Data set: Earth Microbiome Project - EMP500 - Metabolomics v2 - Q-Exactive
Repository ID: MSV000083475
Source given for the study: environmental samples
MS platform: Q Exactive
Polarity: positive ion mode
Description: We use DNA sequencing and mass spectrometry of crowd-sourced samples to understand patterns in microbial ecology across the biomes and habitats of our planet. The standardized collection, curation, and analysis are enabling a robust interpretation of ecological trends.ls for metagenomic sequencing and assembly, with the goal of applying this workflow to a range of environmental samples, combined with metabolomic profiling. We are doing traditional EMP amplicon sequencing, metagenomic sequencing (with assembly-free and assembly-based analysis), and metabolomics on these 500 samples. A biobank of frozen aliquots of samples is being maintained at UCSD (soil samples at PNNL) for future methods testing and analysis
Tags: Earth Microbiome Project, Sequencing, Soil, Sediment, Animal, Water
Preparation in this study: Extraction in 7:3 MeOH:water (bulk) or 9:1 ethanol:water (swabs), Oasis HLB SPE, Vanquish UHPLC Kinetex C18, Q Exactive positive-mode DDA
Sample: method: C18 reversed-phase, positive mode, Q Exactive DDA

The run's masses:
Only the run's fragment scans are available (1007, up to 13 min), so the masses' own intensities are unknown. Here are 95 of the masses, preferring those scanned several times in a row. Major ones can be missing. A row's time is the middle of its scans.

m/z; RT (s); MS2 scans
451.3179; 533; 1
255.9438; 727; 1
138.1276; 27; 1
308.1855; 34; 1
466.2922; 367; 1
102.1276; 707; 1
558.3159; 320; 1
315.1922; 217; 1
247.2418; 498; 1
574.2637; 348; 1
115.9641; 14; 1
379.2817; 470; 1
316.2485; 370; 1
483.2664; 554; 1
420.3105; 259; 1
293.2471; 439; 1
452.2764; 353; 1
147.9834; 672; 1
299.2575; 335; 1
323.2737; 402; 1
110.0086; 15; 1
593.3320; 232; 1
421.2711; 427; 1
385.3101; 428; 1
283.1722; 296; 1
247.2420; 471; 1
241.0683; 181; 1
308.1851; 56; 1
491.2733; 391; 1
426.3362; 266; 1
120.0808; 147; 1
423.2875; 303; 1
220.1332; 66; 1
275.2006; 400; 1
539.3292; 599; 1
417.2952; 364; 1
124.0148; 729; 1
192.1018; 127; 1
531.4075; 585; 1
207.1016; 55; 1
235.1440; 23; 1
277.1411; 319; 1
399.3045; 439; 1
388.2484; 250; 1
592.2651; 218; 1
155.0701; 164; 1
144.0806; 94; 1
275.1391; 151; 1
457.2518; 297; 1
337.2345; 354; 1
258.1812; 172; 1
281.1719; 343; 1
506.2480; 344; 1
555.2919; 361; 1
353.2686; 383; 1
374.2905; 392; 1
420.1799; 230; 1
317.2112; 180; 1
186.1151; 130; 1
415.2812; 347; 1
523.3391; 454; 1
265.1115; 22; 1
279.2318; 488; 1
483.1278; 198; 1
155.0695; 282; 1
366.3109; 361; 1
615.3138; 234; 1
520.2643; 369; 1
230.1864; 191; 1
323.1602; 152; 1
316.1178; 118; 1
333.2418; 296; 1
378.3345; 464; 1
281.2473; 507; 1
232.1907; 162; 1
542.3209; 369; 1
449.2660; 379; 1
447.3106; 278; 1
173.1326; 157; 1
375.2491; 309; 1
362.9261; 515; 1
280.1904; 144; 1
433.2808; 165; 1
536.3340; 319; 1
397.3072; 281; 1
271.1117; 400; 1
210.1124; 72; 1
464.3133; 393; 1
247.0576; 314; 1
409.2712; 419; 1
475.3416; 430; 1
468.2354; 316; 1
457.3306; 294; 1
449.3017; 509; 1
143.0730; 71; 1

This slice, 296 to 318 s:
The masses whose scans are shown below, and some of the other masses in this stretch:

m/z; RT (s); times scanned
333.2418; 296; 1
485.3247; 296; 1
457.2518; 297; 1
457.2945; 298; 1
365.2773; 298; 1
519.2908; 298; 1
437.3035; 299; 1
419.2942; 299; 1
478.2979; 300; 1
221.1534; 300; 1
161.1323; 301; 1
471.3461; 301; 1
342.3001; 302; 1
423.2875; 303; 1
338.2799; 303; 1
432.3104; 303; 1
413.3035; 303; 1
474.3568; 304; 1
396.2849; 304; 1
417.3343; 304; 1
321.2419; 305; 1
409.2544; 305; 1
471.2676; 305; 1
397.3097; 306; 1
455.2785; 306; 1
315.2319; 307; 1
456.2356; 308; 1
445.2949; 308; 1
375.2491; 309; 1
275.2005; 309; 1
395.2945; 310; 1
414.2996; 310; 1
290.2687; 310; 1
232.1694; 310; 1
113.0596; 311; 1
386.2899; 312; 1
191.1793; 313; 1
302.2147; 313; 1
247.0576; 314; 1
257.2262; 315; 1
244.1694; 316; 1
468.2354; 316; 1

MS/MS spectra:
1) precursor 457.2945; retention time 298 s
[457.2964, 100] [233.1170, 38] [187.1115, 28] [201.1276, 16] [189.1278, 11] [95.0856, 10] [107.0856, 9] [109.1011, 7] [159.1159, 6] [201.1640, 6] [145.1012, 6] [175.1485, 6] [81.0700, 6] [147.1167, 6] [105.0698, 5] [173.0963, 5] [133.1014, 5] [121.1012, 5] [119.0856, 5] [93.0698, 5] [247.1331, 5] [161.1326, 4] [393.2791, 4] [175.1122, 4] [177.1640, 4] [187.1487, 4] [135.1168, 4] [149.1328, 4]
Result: Ion formula C28H41O5+; adduct and structure open.
Peaks:
81.0700 = C6H9+
93.0698 = C7H9+
95.0856 = C7H11+
105.0698 = C8H9+
107.0856 = C8H11+
109.1011 = C8H13+
119.0856 = C9H11+
121.1012 = C9H13+
133.1014 = C10H13+
135.1168 = C10H15+
145.1012 = C11H13+
147.1167 = C11H15+
149.1328 = C11H17+
159.1159 = C12H15+
161.1326 = C12H17+
173.0963 = C12H13O+
175.1122 = C12H15O+
175.1485 = C13H19+
177.1640 = C13H21+
187.1115 = C13H15O+
187.1487 = C14H19+
189.1278 = C13H17O+
201.1276 = C14H17O+
201.1640 = C15H21+
233.1170 = C14H17O3+
247.1331 = C15H19O3+
393.2791 = C27H37O2+ (CH2O2 + H2O lost)
457.2964 = C28H41O5+ precursor

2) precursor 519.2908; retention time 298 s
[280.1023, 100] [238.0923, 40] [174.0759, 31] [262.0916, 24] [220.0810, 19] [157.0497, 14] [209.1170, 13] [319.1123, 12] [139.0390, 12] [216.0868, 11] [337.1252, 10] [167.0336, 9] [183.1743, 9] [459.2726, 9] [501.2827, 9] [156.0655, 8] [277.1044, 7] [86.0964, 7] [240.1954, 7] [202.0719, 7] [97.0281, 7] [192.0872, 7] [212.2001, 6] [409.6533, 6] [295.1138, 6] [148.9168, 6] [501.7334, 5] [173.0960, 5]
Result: Tentative composition C24H43N2O10+.
Peaks:
86.0964 = C5H12N+
97.0281 = C5H5O2+
139.0390 = C7H7O3+
156.0655 = C7H10NO3+
157.0497 = C7H9O4+
167.0336 = C8H7O4+
173.0960 = C12H13O+
174.0759 = C7H12NO4+
183.1743 = C12H23O+
192.0872 = C7H14NO5+
202.0719 = C8H12NO5+
209.1170 = C12H17O3+
212.2001 = C13H26NO+
216.0868 = C9H14NO5+
220.0810 = C8H14NO6+
238.0923 = C8H16NO7+
240.1954 = C14H26NO2+
262.0916 = C10H16NO7+
280.1023 = C10H18NO8+
295.1138 = C10H19N2O8+
319.1123 = C12H19N2O8+
337.1252 = C12H21N2O9+

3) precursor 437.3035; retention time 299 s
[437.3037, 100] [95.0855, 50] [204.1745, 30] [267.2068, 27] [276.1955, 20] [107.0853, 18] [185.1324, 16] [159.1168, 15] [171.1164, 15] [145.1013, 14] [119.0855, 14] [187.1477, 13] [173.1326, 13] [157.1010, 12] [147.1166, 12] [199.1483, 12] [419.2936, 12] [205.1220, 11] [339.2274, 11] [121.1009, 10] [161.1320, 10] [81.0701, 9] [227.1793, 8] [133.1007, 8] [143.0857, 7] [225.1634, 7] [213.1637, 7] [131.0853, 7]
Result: Ion formula C29H41O3+; adduct and structure open. A better scan would help confirm this.
Peaks:
81.0701 = C6H9+
95.0855 = C7H11+
107.0853 = C8H11+
119.0855 = C9H11+
121.1009 = C9H13+
131.0853 = C10H11+
133.1007 = C10H13+
143.0857 = C11H11+
145.1013 = C11H13+
147.1166 = C11H15+
157.1010 = C12H13+
159.1168 = C12H15+
161.1320 = C12H17+
171.1164 = C13H15+
173.1326 = C13H17+
185.1324 = C14H17+
187.1477 = C14H19+
199.1483 = C15H19+
205.1220 = C13H17O2+
213.1637 = C16H21+
225.1634 = C17H21+
227.1793 = C17H23+
419.2936 = C29H39O2+ (H2O lost)
437.3037 = C29H41O3+ precursor

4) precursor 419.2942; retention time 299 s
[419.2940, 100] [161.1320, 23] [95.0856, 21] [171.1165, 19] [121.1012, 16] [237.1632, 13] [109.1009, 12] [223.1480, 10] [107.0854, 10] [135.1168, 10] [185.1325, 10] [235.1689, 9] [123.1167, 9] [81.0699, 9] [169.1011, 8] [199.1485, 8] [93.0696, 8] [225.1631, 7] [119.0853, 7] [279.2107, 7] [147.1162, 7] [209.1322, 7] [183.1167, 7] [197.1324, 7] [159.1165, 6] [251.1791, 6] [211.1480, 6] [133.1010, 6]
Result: Tentative composition C29H39O2+. A better scan would help confirm this.
Peaks:
81.0699 = C6H9+
93.0696 = C7H9+
95.0856 = C7H11+
107.0854 = C8H11+
109.1009 = C8H13+
119.0853 = C9H11+
121.1012 = C9H13+
123.1167 = C9H15+
133.1010 = C10H13+
135.1168 = C10H15+
147.1162 = C11H15+
159.1165 = C12H15+
161.1320 = C12H17+
169.1011 = C13H13+
171.1165 = C13H15+
183.1167 = C14H15+
185.1325 = C14H17+
197.1324 = C15H17+
199.1485 = C15H19+
209.1322 = C16H17+
211.1480 = C16H19+
223.1480 = C17H19+
225.1631 = C17H21+
235.1689 = C15H23O2+
237.1632 = C18H21+
251.1791 = C19H23+
279.2107 = C21H27+
419.2940 = C29H39O2+ precursor

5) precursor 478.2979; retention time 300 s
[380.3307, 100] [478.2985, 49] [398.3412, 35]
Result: Tentative composition C27H44NO4S+.
Peaks:
380.3307 = C27H42N+ (H2O4S lost)
398.3412 = C27H44NO+ (SO3 lost)
478.2985 = C27H44NO4S+ precursor

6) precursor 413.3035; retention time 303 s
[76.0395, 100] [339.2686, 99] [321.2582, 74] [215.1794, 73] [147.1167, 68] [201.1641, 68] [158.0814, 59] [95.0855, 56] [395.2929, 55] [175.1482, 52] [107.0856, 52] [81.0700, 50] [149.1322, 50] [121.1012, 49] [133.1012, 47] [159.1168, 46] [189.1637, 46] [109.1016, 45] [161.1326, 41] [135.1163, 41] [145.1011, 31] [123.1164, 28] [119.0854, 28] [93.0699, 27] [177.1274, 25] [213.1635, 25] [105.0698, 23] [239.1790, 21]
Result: Losses from the precursor: H2O to 395.2929. Low-mass fragments fit 161.1326 C12H17+, 159.1168 C12H15+, 158.0814 C7H12NO3+, 149.1322 C11H17+, 147.1167 C11H15+, 145.1011 C11H13+, 135.1163 C10H15+, 133.1012 C10H13+, 123.1164 C9H15+, 121.1012 C9H13+, 119.0854 C9H11+, 109.1016 C8H13+, 107.0856 C8H11+, 105.0698 C8H9+, 95.0855 C7H11+, 93.0699 C7H9+, 81.0700 C6H9+, 76.0395 C2H6NO2+. No formula scored well. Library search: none.

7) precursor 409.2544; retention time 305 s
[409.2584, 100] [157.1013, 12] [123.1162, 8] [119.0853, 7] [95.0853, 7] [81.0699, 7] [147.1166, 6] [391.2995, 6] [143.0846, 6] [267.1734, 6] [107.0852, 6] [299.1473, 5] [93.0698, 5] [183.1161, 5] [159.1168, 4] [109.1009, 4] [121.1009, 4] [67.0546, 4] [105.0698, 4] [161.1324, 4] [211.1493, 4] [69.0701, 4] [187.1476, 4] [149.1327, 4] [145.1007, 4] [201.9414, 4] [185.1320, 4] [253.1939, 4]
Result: Low-mass fragments fit 161.1324 C12H17+, 159.1168 C12H15+, 157.1013 C12H13+, 149.1327 C11H17+, 147.1166 C11H15+, 145.1007 C11H13+, 123.1162 C9H15+, 121.1009 C9H13+, 119.0853 C9H11+, 109.1009 C8H13+, 107.0852 C8H11+, 105.0698 C8H9+, 95.0853 C7H11+, 93.0698 C7H9+, 81.0699 C6H9+, 69.0701 C5H9+, 67.0546 C5H7+. No formula scored well. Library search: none.

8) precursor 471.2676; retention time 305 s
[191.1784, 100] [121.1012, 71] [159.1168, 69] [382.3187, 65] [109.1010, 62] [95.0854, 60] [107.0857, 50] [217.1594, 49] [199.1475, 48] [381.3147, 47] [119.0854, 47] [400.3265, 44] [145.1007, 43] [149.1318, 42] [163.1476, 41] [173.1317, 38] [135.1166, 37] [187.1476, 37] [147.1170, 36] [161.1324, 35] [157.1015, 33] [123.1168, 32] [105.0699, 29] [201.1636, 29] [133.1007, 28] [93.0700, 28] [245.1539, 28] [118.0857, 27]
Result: Low-mass fragments fit 163.1476 C12H19+, 161.1324 C12H17+, 159.1168 C12H15+, 157.1015 C12H13+, 149.1318 C11H17+, 147.1170 C11H15+, 145.1007 C11H13+, 135.1166 C10H15+, 133.1007 C10H13+, 123.1168 C9H15+, 121.1012 C9H13+, 119.0854 C9H11+, 118.0857 C5H12NO2+, 109.1010 C8H13+, 107.0857 C8H11+, 105.0699 C8H9+, 95.0854 C7H11+, 93.0700 C7H9+. No formula scored well. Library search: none.

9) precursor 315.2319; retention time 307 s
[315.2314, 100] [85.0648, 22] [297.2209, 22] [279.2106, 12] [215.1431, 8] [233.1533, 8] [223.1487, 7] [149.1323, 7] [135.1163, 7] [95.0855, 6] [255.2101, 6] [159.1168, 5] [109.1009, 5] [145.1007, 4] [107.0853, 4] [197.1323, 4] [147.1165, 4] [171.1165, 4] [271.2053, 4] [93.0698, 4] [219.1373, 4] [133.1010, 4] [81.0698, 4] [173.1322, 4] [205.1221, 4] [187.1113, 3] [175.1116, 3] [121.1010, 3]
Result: [M+H-H2O]+ of C21H32O3; best candidate, uncertain: Alfaxalone, CC(=O)C1CCC2C3CCC4CC(O)CCC4(C)C3C(=O)CC12C. Likely class: Steroids and steroid derivatives.
Peaks:
81.0698 = C6H9+
85.0648 = C5H9O+
93.0698 = C7H9+
95.0855 = C7H11+
107.0853 = C8H11+
109.1009 = C8H13+
121.1010 = C9H13+
133.1010 = C10H13+
135.1163 = C10H15+
145.1007 = C11H13+
147.1165 = C11H15+
149.1323 = C11H17+
159.1168 = C12H15+
171.1165 = C13H15+
173.1322 = C13H17+
175.1116 = C12H15O+
187.1113 = C13H15O+
197.1323 = C15H17+
205.1221 = C13H17O2+
215.1431 = C15H19O+
219.1373 = C14H19O2+ (C7H12 lost)
233.1533 = C15H21O2+ (C6H10 lost)
255.2101 = C19H27+ (C2H4O2 lost)
271.2053 = C19H27O+ (C2H4O lost)
279.2106 = C21H27+ (2 H2O lost)
297.2209 = C21H29O+ (H2O lost)
315.2314 = C21H31O2+ precursor
Structure candidates for C21H32O3 [M+H-H2O]+, most likely first:
Alfaxalone, CC(=O)C1CCC2C3CCC4CC(O)CCC4(C)C3C(=O)CC12C (0.69)
CC(=O)C1CCC2C3CCC4(O)CCCCC4(C)C3C(=O)CC12C (0.04)
7alpha-hydroxypregnenolone, CC(=O)C1CCC2C3C(O)C=C4CC(O)CCC4(C)C3CCC12C (0.04)
CC(=O)C1CCC2C3CC4OC45CC(O)CCC5(C)C3CCC12C (0.04)
12-hydroxypregnane-3,20-dione, CC(=O)C1CCC2C3CCC4CC(=O)CCC4(C)C3CC(O)C12C (0.03)
something else (0.16)

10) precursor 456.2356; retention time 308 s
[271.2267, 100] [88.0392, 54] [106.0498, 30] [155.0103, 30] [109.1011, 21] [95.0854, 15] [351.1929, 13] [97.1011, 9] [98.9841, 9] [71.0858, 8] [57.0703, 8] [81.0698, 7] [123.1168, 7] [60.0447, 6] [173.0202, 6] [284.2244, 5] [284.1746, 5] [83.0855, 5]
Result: Tentatively the lipid LPS 13:0 (C19H38NO9P, [M+H]+).
Peaks:
57.0703 = C4H9+
60.0447 = C2H6NO+
71.0858 = C5H11+
81.0698 = C6H9+
83.0855 = C6H11+
88.0392 = C3H6NO2+
95.0854 = C7H11+
97.1011 = C7H13+
98.9841 = H4O4P+
106.0498 = C3H8NO3+
109.1011 = C8H13+
123.1168 = C9H15+
155.0103 = C3H8O5P+
173.0202 = C3H10O6P+
271.2267 = C16H31O3+
351.1929 = C16H32O6P+

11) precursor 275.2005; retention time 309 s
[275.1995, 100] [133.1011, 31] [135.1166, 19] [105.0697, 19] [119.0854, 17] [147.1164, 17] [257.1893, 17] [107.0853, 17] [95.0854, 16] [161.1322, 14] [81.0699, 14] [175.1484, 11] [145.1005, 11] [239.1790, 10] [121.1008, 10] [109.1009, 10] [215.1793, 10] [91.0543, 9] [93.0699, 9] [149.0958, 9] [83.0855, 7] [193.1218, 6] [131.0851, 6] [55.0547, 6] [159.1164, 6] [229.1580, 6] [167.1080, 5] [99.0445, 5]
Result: Ion formula C18H27O2+; adduct and structure open. Likely class: Fatty Acyls.
Peaks:
55.0547 = C4H7+
81.0699 = C6H9+
83.0855 = C6H11+
91.0543 = C7H7+
93.0699 = C7H9+
95.0854 = C7H11+
99.0445 = C5H7O2+
105.0697 = C8H9+
107.0853 = C8H11+
109.1009 = C8H13+
119.0854 = C9H11+
121.1008 = C9H13+
131.0851 = C10H11+
133.1011 = C10H13+
135.1166 = C10H15+
145.1005 = C11H13+
147.1164 = C11H15+
149.0958 = C10H13O+
159.1164 = C12H15+
161.1322 = C12H17+
175.1484 = C13H19+
193.1218 = C12H17O2+ (C6H10 lost)
215.1793 = C16H23+ (C2H4O2 lost)
229.1580 = C16H21O+ (C2H6O lost)
239.1790 = C18H23+ (2 H2O lost)
257.1893 = C18H25O+ (H2O lost)
275.1995 = C18H27O2+ precursor

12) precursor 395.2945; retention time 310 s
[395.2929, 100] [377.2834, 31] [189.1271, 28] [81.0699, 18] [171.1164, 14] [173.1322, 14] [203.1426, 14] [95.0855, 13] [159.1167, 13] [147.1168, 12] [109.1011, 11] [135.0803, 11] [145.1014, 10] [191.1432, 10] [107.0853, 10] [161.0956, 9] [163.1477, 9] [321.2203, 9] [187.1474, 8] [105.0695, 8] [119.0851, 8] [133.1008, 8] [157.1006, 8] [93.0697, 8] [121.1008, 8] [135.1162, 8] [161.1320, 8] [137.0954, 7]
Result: Ion formula C27H39O2+; adduct and structure open.
Peaks:
81.0699 = C6H9+
93.0697 = C7H9+
95.0855 = C7H11+
105.0695 = C8H9+
107.0853 = C8H11+
109.1011 = C8H13+
119.0851 = C9H11+
121.1008 = C9H13+
133.1008 = C10H13+
135.0803 = C9H11O+
135.1162 = C10H15+
137.0954 = C9H13O+
145.1014 = C11H13+
147.1168 = C11H15+
157.1006 = C12H13+
159.1167 = C12H15+
161.0956 = C11H13O+
161.1320 = C12H17+
163.1477 = C12H19+
171.1164 = C13H15+
173.1322 = C13H17+
187.1474 = C14H19+
189.1271 = C13H17O+
191.1432 = C13H19O+
203.1426 = C14H19O+
321.2203 = C23H29O+ (C4H10O lost)
377.2834 = C27H37O+ (H2O lost)
395.2929 = C27H39O2+ precursor
Structure candidates, most likely first:
Calcipotriol, C=C1C(=CC=C2CCCC3(C)C2CCC3C(C)C=CC(O)C2CC2)CC(O)CC1O as [M+H-H2O]+ (0.18)
7,8-Dehydro-beta-micropteroxanthin, CC(C#CC1=C(C)CC(O)CC1(C)C)=CC=CC(C)=CC=CC=C(C)CCCO as [M+H]+ (0.05)
C=C1CCC(O)CC1=CC=C1CCCC2(C)C(C(C)CC#CC(C)(C)O)=CCC12 as [M+H]+ (0.03)
something else (0.74)

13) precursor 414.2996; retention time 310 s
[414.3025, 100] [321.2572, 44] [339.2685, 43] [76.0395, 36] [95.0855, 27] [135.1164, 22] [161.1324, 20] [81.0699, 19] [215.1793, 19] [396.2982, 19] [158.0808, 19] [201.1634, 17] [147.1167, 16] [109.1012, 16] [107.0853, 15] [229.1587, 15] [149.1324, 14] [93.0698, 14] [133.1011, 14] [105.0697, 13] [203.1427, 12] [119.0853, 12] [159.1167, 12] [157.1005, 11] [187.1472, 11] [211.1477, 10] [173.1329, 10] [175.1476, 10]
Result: Neutral formula C26H43NO5 ([M+H-2H2O]+); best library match Glycoursodeoxycholic acid, SMILES C12CC(O)CCC1(C)C1CCC3(C)C(C(C)CCC(=O)NCC(=O)O)CCC3C1C(O)C2. The isomer glycodeoxycholic acid (CC(CCC(=O)NCC(=O)O)C1CCC2C3CCC4CC(O)CCC4(C)C3CC(O)C12C) fits about as well. (Steroids and steroid derivatives).
Peaks:
76.0395 = C2H6NO2+
81.0699 = C6H9+
93.0698 = C7H9+
95.0855 = C7H11+
105.0697 = C8H9+
107.0853 = C8H11+
109.1012 = C8H13+
119.0853 = C9H11+
133.1011 = C10H13+
135.1164 = C10H15+
147.1167 = C11H15+
149.1324 = C11H17+
158.0808 = C7H12NO3+
159.1167 = C12H15+
161.1324 = C12H17+
173.1329 = C13H17+
175.1476 = C13H19+
187.1472 = C14H19+
201.1634 = C15H21+
211.1477 = C16H19+
215.1793 = C16H23+
229.1587 = C16H21O+
321.2572 = C24H33+ (C2H7NO3 lost)
339.2685 = C24H35O+ (C2H5NO2 lost)
414.3025 = C26H40NO3+ precursor

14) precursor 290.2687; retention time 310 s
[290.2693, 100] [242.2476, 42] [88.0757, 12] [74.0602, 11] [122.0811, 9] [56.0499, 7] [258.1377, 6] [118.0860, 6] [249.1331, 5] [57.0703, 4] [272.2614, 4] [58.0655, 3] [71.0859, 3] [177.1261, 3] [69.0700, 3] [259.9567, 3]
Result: Ion formula C16H36NO3+; adduct and structure open. Likely class: Organonitrogen compounds.
Peaks:
56.0499 = C3H6N+
57.0703 = C4H9+
58.0655 = C3H8N+
69.0700 = C5H9+
71.0859 = C5H11+
74.0602 = C3H8NO+
88.0757 = C4H10NO+
118.0860 = C5H12NO2+
122.0811 = C4H12NO3+
242.2476 = C15H32NO+ (CH4O2 lost)
290.2693 = C16H36NO3+ precursor

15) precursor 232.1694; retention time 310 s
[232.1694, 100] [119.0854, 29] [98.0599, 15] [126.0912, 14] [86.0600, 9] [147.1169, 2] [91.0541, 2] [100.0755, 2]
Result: Ion formula C15H22NO+; adduct and structure open. Likely class: Benzene and substituted derivatives.
Peaks:
86.0600 = C4H8NO+
91.0541 = C7H7+
98.0599 = C5H8NO+
100.0755 = C5H10NO+
119.0854 = C9H11+
126.0912 = C7H12NO+
147.1169 = C11H15+ (C4H7NO lost)
232.1694 = C15H22NO+ precursor

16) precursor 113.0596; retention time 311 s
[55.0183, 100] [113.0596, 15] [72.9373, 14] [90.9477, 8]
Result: Ion formula C6H9O2+; adduct and structure open. A better scan would help confirm this.
Peaks:
55.0183 = C3H3O+ (C3H6O lost)
113.0596 = C6H9O2+ precursor
Structure candidates for C6H10O3 [M+H-H2O]+, most likely first:
2-hydroxypropyl prop-2-enoate, C=CC(=O)OCC(C)O (0.08)
3-hydroxypropyl prop-2-enoate, C=CC(=O)OCCCO (0.03)
something else (0.89)

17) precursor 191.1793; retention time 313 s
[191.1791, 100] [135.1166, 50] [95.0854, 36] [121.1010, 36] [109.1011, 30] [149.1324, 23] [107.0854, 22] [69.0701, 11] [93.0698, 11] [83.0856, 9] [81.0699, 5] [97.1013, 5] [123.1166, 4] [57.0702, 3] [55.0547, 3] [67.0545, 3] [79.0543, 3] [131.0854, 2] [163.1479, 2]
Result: Ion formula C14H23+; adduct and structure open.
Peaks:
55.0547 = C4H7+
57.0702 = C4H9+
67.0545 = C5H7+
69.0701 = C5H9+
79.0543 = C6H7+
81.0699 = C6H9+
83.0856 = C6H11+
93.0698 = C7H9+ (C7H14 lost)
95.0854 = C7H11+ (C7H12 lost)
97.1013 = C7H13+ (C7H10 lost)
107.0854 = C8H11+ (C6H12 lost)
109.1011 = C8H13+ (C6H10 lost)
121.1010 = C9H13+ (C5H10 lost)
123.1166 = C9H15+ (C5H8 lost)
135.1166 = C10H15+ (C4H8 lost)
149.1324 = C11H17+ (C3H6 lost)
163.1479 = C12H19+ (C2H4 lost)
191.1791 = C14H23+ precursor

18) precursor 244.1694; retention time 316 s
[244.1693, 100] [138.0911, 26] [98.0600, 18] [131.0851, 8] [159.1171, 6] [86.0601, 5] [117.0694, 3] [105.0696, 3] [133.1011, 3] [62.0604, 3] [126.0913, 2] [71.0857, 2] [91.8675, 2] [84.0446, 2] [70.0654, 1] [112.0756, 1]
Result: Tentative composition C16H22NO+.
Peaks:
62.0604 = C2H8NO+
70.0654 = C4H8N+
71.0857 = C5H11+
84.0446 = C4H6NO+
86.0601 = C4H8NO+
98.0600 = C5H8NO+
105.0696 = C8H9+
112.0756 = C6H10NO+
117.0694 = C9H9+
126.0913 = C7H12NO+
131.0851 = C10H11+
133.1011 = C10H13+
138.0911 = C8H12NO+
159.1171 = C12H15+ (C4H7NO lost)
244.1693 = C16H22NO+ precursor

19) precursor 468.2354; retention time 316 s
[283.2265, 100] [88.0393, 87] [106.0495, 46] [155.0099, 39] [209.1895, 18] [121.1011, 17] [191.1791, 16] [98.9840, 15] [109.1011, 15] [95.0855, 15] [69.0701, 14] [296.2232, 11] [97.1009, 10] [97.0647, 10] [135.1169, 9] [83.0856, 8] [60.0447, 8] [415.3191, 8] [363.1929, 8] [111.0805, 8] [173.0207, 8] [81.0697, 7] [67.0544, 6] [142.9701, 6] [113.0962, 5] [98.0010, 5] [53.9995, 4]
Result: Tentatively the lipid LPS 14:1 (C20H38NO9P, [M+H]+).
Peaks:
60.0447 = C2H6NO+
67.0544 = C5H7+
69.0701 = C5H9+
81.0697 = C6H9+
83.0856 = C6H11+
88.0393 = C3H6NO2+
95.0855 = C7H11+
97.0647 = C6H9O+
97.1009 = C7H13+
98.9840 = H4O4P+
106.0495 = C3H8NO3+
109.1011 = C8H13+
111.0805 = C7H11O+
113.0962 = C7H13O+
121.1011 = C9H13+
135.1169 = C10H15+
155.0099 = C3H8O5P+
173.0207 = C3H10O6P+
191.1791 = C14H23+
209.1895 = C14H25O+
283.2265 = C17H31O3+
363.1929 = C17H32O6P+

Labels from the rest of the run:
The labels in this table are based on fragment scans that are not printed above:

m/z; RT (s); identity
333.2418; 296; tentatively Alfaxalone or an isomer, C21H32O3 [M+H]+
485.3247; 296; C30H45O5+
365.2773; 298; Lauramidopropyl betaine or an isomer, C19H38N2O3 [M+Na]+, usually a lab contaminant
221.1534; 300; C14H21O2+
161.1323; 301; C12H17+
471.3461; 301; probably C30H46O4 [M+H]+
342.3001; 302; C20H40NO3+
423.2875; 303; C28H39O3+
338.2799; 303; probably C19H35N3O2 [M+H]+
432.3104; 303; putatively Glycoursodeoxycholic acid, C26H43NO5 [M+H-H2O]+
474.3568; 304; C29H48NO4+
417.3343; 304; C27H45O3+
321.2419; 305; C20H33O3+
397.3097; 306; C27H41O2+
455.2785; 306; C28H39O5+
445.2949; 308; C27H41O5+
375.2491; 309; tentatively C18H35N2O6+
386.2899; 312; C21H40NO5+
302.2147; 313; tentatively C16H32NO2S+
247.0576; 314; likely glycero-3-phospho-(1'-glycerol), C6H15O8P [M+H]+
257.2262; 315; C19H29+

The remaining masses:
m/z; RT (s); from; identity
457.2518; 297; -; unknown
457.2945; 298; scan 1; C28H41O5+
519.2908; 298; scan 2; tentatively C24H43N2O10+
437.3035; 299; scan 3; probably C29H41O3+
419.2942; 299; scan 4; tentatively C29H39O2+
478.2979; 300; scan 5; tentatively C27H44NO4S+
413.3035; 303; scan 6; unknown
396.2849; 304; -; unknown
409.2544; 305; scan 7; unknown
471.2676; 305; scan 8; unknown
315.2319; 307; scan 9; tentatively Alfaxalone, C21H32O3 [M+H-H2O]+
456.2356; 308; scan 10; tentatively LPS 13:0, C19H38NO9P [M+H]+, often an added standard
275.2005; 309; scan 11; C18H27O2+
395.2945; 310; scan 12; C27H39O2+
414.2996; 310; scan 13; putatively Glycoursodeoxycholic acid or an isomer, C26H43NO5 [M+H-2H2O]+
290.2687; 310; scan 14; C16H36NO3+
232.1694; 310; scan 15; C15H22NO+
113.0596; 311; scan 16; probably C6H9O2+
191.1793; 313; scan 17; C14H23+
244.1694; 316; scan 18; tentatively C16H22NO+
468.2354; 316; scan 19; tentatively LPS 14:1, C20H38NO9P [M+H]+